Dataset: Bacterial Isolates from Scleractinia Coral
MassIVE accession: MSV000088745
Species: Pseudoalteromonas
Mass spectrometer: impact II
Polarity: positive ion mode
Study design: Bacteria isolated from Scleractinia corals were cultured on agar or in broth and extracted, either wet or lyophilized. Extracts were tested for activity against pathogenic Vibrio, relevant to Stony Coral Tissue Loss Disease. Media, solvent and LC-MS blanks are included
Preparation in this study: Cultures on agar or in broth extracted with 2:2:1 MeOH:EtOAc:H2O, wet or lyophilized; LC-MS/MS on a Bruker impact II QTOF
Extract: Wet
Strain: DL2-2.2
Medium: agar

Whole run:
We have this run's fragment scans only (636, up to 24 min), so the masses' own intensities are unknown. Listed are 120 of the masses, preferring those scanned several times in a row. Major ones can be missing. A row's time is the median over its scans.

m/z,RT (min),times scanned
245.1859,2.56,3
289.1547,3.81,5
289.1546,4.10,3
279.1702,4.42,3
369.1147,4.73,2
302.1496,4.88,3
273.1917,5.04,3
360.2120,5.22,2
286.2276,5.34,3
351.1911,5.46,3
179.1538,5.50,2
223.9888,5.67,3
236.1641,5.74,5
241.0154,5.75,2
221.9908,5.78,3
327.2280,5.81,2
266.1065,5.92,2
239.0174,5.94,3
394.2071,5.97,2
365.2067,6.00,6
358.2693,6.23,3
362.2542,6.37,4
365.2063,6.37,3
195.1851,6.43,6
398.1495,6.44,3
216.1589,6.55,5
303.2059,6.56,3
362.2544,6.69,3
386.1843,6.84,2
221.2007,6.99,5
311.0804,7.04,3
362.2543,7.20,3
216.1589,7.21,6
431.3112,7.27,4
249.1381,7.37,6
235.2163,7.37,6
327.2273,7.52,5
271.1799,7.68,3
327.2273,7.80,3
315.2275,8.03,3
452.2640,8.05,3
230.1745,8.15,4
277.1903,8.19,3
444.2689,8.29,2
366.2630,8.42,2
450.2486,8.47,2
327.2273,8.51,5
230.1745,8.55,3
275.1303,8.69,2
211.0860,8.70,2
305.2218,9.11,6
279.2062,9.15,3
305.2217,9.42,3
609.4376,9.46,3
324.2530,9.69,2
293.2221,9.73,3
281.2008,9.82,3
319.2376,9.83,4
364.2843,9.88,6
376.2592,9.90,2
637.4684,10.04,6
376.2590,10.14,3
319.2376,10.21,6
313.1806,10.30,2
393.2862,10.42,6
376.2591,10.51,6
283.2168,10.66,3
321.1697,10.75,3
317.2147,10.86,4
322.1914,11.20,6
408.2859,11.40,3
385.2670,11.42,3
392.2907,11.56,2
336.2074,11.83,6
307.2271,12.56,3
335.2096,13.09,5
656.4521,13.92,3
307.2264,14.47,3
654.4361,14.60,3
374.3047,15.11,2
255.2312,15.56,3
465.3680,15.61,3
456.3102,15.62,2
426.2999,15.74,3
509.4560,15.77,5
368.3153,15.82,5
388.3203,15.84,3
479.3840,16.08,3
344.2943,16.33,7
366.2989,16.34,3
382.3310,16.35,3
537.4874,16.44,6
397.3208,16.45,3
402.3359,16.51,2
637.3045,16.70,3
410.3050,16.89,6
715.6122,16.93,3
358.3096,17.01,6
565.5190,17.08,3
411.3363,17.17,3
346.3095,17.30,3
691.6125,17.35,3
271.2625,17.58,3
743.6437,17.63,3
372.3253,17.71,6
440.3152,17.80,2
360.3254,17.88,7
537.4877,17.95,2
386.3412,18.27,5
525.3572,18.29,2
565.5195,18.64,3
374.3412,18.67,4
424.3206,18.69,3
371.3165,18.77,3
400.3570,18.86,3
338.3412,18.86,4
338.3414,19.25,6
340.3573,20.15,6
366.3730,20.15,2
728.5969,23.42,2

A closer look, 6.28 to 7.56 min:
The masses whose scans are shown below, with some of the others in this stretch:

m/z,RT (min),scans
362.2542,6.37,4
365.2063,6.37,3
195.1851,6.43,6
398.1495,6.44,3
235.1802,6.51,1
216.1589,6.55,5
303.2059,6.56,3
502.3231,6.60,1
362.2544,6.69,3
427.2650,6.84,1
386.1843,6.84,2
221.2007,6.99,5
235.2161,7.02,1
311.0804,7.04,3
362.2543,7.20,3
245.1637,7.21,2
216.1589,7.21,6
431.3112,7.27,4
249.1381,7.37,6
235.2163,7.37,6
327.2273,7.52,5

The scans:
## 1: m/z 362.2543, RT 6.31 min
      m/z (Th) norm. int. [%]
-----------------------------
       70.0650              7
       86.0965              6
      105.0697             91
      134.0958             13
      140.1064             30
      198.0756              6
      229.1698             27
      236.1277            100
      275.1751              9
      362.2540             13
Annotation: By mass alone: 134.0958 C9H12N+, 105.0697 C8H9+, 86.0965 C5H12N+, 70.0650 C4H8N+. Candidate ion formulas, none certain: C18H36NO6+, score 0.08.

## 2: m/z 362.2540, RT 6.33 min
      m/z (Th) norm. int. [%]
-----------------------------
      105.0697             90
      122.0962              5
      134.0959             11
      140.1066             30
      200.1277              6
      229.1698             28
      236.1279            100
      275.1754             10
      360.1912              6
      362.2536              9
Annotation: By mass alone: 140.1066 C8H14NO+, 134.0959 C9H12N+, 122.0962 C8H12N+, 105.0697 C8H9+.

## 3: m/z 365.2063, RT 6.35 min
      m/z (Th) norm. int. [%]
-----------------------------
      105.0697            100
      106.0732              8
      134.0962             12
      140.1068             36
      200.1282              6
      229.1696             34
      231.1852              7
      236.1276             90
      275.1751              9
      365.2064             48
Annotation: Fragment formulas: 236.1276 C13H18NO3+, 105.0697 C8H9+. Formula only (level 4): C19H28N2O5, [M+H]+.

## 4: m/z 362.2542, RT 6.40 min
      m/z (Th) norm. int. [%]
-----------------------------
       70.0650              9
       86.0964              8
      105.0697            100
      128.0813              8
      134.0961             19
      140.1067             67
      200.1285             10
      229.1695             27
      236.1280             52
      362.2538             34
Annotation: By mass alone: 140.1067 C8H14NO+, 134.0961 C9H12N+, 128.0813 C5H10N3O+, 105.0697 C8H9+, 70.0650 C4H8N+. Candidate ion formulas, none certain: C18H36NO6+, score 0.14.

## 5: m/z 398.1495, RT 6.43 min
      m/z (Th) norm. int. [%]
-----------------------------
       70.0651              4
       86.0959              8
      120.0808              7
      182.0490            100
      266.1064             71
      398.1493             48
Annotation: [M+H]+ of C16H23N5O5S; best candidate, uncertain: 2-Methylthioribosyl-trans-zeatin, CSc1nc(NCC=C(C)CO)c2ncn(C3OC(CO)C(O)C3O)c2n1.
Chance of each structure for C16H23N5O5S [M+H]+:
2-Methylthioribosyl-trans-zeatin, CSc1nc(NCC=C(C)CO)c2ncn(C3OC(CO)C(O)C3O)c2n1 69%
none of these 31%

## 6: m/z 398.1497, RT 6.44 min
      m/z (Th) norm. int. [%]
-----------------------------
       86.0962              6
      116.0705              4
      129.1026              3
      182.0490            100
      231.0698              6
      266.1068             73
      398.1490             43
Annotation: Precursor loses C5H8O4 to 266.1068. [M+H]+ of C16H23N5O5S; best candidate, uncertain: 2-Methylthioribosyl-trans-zeatin, CSc1nc(NCC=C(C)CO)c2ncn(C3OC(CO)C(O)C3O)c2n1.
Chance of each structure for C16H23N5O5S [M+H]+:
2-Methylthioribosyl-trans-zeatin, CSc1nc(NCC=C(C)CO)c2ncn(C3OC(CO)C(O)C3O)c2n1 69%
none of these 31%

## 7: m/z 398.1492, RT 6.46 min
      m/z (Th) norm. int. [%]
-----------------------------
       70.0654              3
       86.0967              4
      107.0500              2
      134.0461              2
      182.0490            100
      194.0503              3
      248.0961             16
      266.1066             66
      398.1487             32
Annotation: Precursor loses C5H8O4 to 266.1066. Fragment formulas: 266.1066 C11H16N5OS+, 248.0961 C11H14N5S+, 182.0490 C6H8N5S+. [M+H]+ of C16H23N5O5S; best candidate, uncertain: 2-Methylthioribosyl-trans-zeatin, CSc1nc(NCC=C(C)CO)c2ncn(C3OC(CO)C(O)C3O)c2n1.
Chance of each structure for C16H23N5O5S [M+H]+:
2-Methylthioribosyl-trans-zeatin, CSc1nc(NCC=C(C)CO)c2ncn(C3OC(CO)C(O)C3O)c2n1 70%
none of these 30%

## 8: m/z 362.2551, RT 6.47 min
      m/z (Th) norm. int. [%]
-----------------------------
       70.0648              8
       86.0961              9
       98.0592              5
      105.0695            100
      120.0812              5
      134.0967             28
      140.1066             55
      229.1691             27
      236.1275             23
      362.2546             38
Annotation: C19H32N5O2+; most likely C19H31N5O2 as [M+H]+. No structure assigned. A better scan would help confirm this.

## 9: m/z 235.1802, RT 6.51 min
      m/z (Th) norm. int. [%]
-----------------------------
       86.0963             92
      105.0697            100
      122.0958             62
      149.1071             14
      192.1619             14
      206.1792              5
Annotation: Fragment formulas: 149.1071 C9H13N2+, 122.0958 C8H12N+, 105.0697 C8H9+, 86.0963 C5H12N+. C14H23N2O+; most likely C14H22N2O as [M+H]+. No structure assigned. Class: Carboxylic acids and derivatives.

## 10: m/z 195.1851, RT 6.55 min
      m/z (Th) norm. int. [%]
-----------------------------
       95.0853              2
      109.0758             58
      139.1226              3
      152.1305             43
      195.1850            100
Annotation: Peaks explained: 139.1226 C8H15N2+, 109.0758 C6H9N2+. The ion is C12H23N2+. Class: Azoles.

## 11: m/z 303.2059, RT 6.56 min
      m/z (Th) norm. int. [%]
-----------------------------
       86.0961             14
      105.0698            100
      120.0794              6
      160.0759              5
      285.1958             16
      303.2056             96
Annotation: Peaks explained: 285.1958 C18H25N2O+, 105.0698 C8H9+, 86.0961 C5H12N+. C18H27N2O2+; most likely C18H26N2O2 as [M+H]+. No structure assigned.

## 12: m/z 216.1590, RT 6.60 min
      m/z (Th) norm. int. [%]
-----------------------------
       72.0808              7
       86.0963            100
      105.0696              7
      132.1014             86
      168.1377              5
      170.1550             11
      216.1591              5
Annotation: Fragments: 168.1377 C10H18NO+, 132.1014 C6H14NO2+, 105.0696 C8H9+, 86.0963 C5H12N+, 72.0808 C4H10N+. C11H22NO3+; most likely C11H21NO3 as [M+H]+. No structure assigned. Class: Carboxylic acids and derivatives.
Chance of each structure for C11H21NO3 [M+H]+:
4-methyl-2-(3-methylbutanoylamino)pentanoic acid, CC(C)CC(=O)NC(CC(C)C)C(=O)O (in silico) 5%
4-methyl-2-(2-methylbutanoylamino)pentanoic acid, CCC(C)C(=O)NC(CC(C)C)C(=O)O 5%
none of these 90%

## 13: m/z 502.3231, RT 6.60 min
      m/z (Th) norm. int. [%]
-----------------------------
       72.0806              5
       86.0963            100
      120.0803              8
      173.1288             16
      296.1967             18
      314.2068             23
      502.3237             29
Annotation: C23H44N5O7+; most likely C23H43N5O7 as [M+H]+. No structure assigned. Class: Polypeptides.

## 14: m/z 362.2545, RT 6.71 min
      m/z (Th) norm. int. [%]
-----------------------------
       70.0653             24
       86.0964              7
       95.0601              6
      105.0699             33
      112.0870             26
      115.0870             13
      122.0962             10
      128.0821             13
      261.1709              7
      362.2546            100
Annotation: C19H32N5O2+; most likely C19H31N5O2 as [M+H]+. No structure assigned.

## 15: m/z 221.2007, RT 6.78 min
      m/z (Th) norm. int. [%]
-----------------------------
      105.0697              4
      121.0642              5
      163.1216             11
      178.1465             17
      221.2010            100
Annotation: C14H25N2+; most likely C14H24N2 as [M+H]+. No structure assigned.
Chance of each structure for C14H24N2 [M+H]+:
2,3-dimethyl-1-N,4-N-di(propan-2-yl)benzene-1,4-diamine, Cc1c(NC(C)C)ccc(NC(C)C)c1C 13%
2,5-dimethyl-1-N,4-N-di(propan-2-yl)benzene-1,4-diamine, Cc1cc(NC(C)C)c(C)cc1NC(C)C 6%
4-butan-2-yl-6-methyl-5-(2-methylpropyl)pyridin-2-amine, CCC(C)c1cc(N)nc(C)c1CC(C)C 5%
none of these 76%

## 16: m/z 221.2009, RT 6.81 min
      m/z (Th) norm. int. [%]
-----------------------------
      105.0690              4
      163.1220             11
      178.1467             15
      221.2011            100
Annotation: C14H25N2+; most likely C14H24N2 as [M+H]+. No structure assigned.
Chance of each structure for C14H24N2 [M+H]+:
2,5-dimethyl-1-N,4-N-di(propan-2-yl)benzene-1,4-diamine, Cc1cc(NC(C)C)c(C)cc1NC(C)C 35%
2,3-dimethyl-1-N,4-N-di(propan-2-yl)benzene-1,4-diamine, Cc1c(NC(C)C)ccc(NC(C)C)c1C 8%
4-butan-2-yl-6-methyl-5-(2-methylpropyl)pyridin-2-amine, CCC(C)c1cc(N)nc(C)c1CC(C)C 6%
none of these 51%

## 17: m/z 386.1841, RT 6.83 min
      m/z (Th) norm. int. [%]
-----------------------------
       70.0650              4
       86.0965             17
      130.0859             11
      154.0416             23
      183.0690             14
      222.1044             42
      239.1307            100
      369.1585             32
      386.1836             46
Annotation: Precursor loses NH3 to 369.1585. By mass alone: 130.0859 C6H12NO2+, 86.0965 C5H12N+. Possible markers: 86.0965 (leucine or isoleucine immonium). Candidate ion formulas, none certain: C24H24N3O2+, score 0.47.

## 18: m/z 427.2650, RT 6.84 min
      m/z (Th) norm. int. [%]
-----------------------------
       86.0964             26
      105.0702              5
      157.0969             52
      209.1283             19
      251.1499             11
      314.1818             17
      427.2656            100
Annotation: By mass alone: 157.0969 C7H13N2O2+, 105.0702 C8H9+, 86.0964 C5H12N+. Possible markers: 86.0964 (leucine or isoleucine immonium). Candidate ion formulas, none certain: C19H35N6O5+, score 0.15.

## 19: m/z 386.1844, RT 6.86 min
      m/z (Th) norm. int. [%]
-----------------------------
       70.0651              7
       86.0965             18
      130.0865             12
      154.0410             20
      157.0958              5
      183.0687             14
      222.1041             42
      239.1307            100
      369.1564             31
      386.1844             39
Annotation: By mass alone: 130.0865 C6H12NO2+, 86.0965 C5H12N+, 70.0651 C4H8N+. Possible markers: 86.0965 (leucine or isoleucine immonium).

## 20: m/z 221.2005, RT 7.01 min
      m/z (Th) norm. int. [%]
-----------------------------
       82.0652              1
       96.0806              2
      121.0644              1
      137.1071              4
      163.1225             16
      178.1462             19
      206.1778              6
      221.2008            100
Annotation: C14H25N2+; most likely C14H24N2 as [M+H]+. No structure assigned.
Chance of each structure for C14H24N2 [M+H]+:
2,5-dimethyl-3,6-bis(2-methylpropyl)pyrazine, Cc1nc(CC(C)C)c(C)nc1CC(C)C 8%
2-methyl-3,5,6-tri(propan-2-yl)pyrazine, Cc1nc(C(C)C)c(C(C)C)nc1C(C)C 4%
none of these 88%

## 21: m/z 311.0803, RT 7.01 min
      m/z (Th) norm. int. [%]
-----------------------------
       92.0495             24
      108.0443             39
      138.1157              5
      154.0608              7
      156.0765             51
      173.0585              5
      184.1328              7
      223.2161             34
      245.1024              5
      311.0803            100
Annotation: Likely Sulfadimethoxine, COc1cc(NS(=O)(=O)c2ccc(N)cc2)nc(OC)n1 (C12H14N4O4S, [M+H]+). Class: Benzene and substituted derivatives.
Chance of each structure for C12H14N4O4S [M+H]+:
Sulfadimethoxine, COc1cc(NS(=O)(=O)c2ccc(N)cc2)nc(OC)n1 71%
sulphamoprine, COc1cc(OC)nc(NS(=O)(=O)c2ccc(N)cc2)n1 22%
none of these 7%

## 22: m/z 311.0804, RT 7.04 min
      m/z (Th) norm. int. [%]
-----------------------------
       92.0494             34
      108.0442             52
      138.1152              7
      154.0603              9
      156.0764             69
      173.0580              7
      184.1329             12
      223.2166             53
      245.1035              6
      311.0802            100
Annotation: Fragments: 156.0764 C6H10N3O2+, 154.0603 C6H8N3O2+, 108.0442 C6H6NO+, 92.0494 C6H6N+. Likely Sulfadimethoxine, COc1cc(NS(=O)(=O)c2ccc(N)cc2)nc(OC)n1 (C12H14N4O4S, [M+H]+). Class: Benzene and substituted derivatives.
Chance of each structure for C12H14N4O4S [M+H]+:
Sulfadimethoxine, COc1cc(NS(=O)(=O)c2ccc(N)cc2)nc(OC)n1 71%
sulphamoprine, COc1cc(OC)nc(NS(=O)(=O)c2ccc(N)cc2)n1 22%
none of these 7%

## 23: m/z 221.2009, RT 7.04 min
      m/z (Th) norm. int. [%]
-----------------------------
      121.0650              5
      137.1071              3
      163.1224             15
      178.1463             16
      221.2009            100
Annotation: Assigned ions: 163.1224 C10H15N2+, 137.1071 C8H13N2+. C14H25N2+; most likely C14H24N2 as [M+H]+. No structure assigned.
Chance of each structure for C14H24N2 [M+H]+:
2,3-dimethyl-1-N,4-N-di(propan-2-yl)benzene-1,4-diamine, Cc1c(NC(C)C)ccc(NC(C)C)c1C 27%
2,5-dimethyl-1-N,4-N-di(propan-2-yl)benzene-1,4-diamine, Cc1cc(NC(C)C)c(C)cc1NC(C)C 14%
C=CN1NC(C(C)C)C=C1C=C(C)C(C)C 4%
none of these 55%

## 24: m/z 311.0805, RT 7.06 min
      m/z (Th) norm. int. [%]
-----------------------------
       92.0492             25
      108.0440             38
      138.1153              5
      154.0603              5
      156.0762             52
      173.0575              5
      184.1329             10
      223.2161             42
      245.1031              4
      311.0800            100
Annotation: Likely Sulfadimethoxine, COc1cc(NS(=O)(=O)c2ccc(N)cc2)nc(OC)n1 (C12H14N4O4S, [M+H]+). Class: Benzene and substituted derivatives.
Chance of each structure for C12H14N4O4S [M+H]+:
Sulfadimethoxine, COc1cc(NS(=O)(=O)c2ccc(N)cc2)nc(OC)n1 71%
sulphamoprine, COc1cc(OC)nc(NS(=O)(=O)c2ccc(N)cc2)n1 22%
none of these 7%

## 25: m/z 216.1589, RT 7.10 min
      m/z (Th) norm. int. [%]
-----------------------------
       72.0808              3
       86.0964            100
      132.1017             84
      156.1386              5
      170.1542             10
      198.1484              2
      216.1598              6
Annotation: The ion is C11H22NO3+.

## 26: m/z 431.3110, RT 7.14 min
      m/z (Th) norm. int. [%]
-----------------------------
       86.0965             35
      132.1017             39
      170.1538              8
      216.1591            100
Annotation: Fragments: 216.1591 C11H22NO3+, 132.1017 C6H14NO2+. The ion is C22H43N2O6+. Class: Carboxylic acids and derivatives.

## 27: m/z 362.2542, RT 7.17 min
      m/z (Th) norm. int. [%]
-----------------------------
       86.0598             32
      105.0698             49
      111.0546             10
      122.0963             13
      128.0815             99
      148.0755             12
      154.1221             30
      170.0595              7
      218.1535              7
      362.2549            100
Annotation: Candidate ion formulas, none certain: C19H32N5O2+, score 0.64. The first would be C19H31N5O2 as [M+H]+. Under C19H32N5O2+: fragment formulas: 128.0815 C5H10N3O+, 105.0698 C8H9+.

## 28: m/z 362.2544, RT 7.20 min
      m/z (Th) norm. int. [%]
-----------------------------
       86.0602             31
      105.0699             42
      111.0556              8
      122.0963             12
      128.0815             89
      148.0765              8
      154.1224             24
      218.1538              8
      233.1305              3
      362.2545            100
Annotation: Candidate ion formulas, none certain: C19H32N5O2+, score 0.67. The first would be C19H31N5O2 as [M+H]+. Under C19H32N5O2+: assigned ions: 154.1224 C9H16NO+, 128.0815 C5H10N3O+, 122.0963 C8H12N+, 111.0556 C5H7N2O+, 105.0699 C8H9+, 86.0602 C4H8NO+.

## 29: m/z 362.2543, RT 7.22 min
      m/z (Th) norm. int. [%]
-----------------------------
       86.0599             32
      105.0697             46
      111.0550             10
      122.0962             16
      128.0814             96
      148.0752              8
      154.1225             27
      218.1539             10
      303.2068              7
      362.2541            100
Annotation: By mass alone: 154.1225 C9H16NO+, 128.0814 C5H10N3O+, 122.0962 C8H12N+, 105.0697 C8H9+, 86.0599 C4H8NO+. Candidate ion formulas, none certain: C19H32N5O2+, score 0.69. The first would be C19H31N5O2 as [M+H]+.

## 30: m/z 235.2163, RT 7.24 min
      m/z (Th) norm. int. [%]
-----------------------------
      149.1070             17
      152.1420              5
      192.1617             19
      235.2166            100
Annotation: C15H27N2+; most likely C15H26N2 as [M+H]+. No structure assigned.

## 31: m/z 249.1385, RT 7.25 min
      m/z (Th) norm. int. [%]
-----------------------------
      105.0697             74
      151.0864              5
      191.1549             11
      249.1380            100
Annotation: Best ion formula, uncertain: C17H17N2+.

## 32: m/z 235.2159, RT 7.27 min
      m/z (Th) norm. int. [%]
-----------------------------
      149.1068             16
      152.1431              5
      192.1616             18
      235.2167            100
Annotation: C15H27N2+; most likely C15H26N2 as [M+H]+. No structure assigned.

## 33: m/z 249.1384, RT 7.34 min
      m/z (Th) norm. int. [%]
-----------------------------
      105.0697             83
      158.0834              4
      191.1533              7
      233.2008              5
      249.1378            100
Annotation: Best ion formula, uncertain: C17H17N2+.

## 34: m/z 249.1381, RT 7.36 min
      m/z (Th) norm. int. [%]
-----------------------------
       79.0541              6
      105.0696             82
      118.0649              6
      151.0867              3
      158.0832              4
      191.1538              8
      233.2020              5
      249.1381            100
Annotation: Peaks explained: 118.0649 C8H8N+, 105.0696 C8H9+, 79.0541 C6H7+. The ion is C17H17N2+.

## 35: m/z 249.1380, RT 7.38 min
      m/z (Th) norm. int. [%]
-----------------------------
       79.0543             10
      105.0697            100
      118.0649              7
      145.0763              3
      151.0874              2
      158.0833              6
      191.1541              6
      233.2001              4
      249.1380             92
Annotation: Assigned product ions: 118.0649 C8H8N+, 105.0697 C8H9+, 79.0543 C6H7+. The ion is C17H17N2+.

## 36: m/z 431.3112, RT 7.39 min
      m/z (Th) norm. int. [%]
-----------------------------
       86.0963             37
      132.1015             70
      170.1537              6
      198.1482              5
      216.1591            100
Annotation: The ion is C22H43N2O6+. Class: Carboxylic acids and derivatives.

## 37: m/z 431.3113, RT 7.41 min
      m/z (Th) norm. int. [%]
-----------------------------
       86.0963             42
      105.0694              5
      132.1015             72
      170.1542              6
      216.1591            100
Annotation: The ion is C22H43N2O6+.

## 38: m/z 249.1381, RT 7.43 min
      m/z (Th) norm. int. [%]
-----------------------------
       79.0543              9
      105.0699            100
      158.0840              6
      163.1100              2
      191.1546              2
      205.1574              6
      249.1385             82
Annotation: The ion is C17H17N2+.

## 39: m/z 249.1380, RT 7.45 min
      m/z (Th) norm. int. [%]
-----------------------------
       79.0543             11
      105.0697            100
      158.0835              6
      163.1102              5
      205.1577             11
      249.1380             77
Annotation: The ion is C17H17N2+.

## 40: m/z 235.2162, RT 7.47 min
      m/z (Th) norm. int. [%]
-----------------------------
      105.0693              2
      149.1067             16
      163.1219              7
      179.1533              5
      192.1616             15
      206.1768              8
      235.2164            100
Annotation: C15H27N2+; most likely C15H26N2 as [M+H]+. No structure assigned.

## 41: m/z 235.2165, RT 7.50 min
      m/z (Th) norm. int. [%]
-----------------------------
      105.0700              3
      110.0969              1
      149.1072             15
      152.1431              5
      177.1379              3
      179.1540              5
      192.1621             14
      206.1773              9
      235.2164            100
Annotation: C15H27N2+; most likely C15H26N2 as [M+H]+. No structure assigned.

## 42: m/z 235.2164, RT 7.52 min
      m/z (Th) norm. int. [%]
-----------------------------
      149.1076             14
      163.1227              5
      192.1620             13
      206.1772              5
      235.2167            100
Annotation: Fragments: 163.1227 C10H15N2+, 149.1076 C9H13N2+. C15H27N2+; most likely C15H26N2 as [M+H]+. No structure assigned. Class: Organonitrogen compounds.
Chance of each structure for C15H26N2 [M+H]+:
1-N,4-N,4-N-tripropylbenzene-1,4-diamine, CCCNc1ccc(N(CCC)CCC)cc1 22%
none of these 78%

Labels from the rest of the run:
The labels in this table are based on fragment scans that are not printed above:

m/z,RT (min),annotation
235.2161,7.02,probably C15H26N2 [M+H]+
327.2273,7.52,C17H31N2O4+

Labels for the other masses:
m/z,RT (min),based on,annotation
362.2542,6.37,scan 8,probably C19H31N5O2 [M+H]+
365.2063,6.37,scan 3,probably C19H28N2O5 [M+H]+
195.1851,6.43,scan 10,C12H23N2+
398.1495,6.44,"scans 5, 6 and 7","tentatively 2-Methylthioribosyl-trans-zeatin, C16H23N5O5S [M+H]+"
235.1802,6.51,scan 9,probably C14H22N2O [M+H]+
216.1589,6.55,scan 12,probably C11H21NO3 [M+H]+
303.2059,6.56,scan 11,probably C18H26N2O2 [M+H]+
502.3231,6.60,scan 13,probably C23H43N5O7 [M+H]+
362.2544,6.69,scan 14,probably C19H31N5O2 [M+H]+
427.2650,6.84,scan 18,unassigned
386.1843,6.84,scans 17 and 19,unassigned
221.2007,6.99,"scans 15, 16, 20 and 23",probably C14H24N2 [M+H]+
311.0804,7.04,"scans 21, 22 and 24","likely Sulfadimethoxine, C12H14N4O4S [M+H]+, often an added standard"
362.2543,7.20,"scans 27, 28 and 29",unassigned
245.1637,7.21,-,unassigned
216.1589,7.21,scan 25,C11H22NO3+
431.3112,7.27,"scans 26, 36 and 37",C22H43N2O6+
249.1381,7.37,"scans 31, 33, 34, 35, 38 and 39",tentatively C17H17N2+
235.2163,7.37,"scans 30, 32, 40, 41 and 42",probably C15H26N2 [M+H]+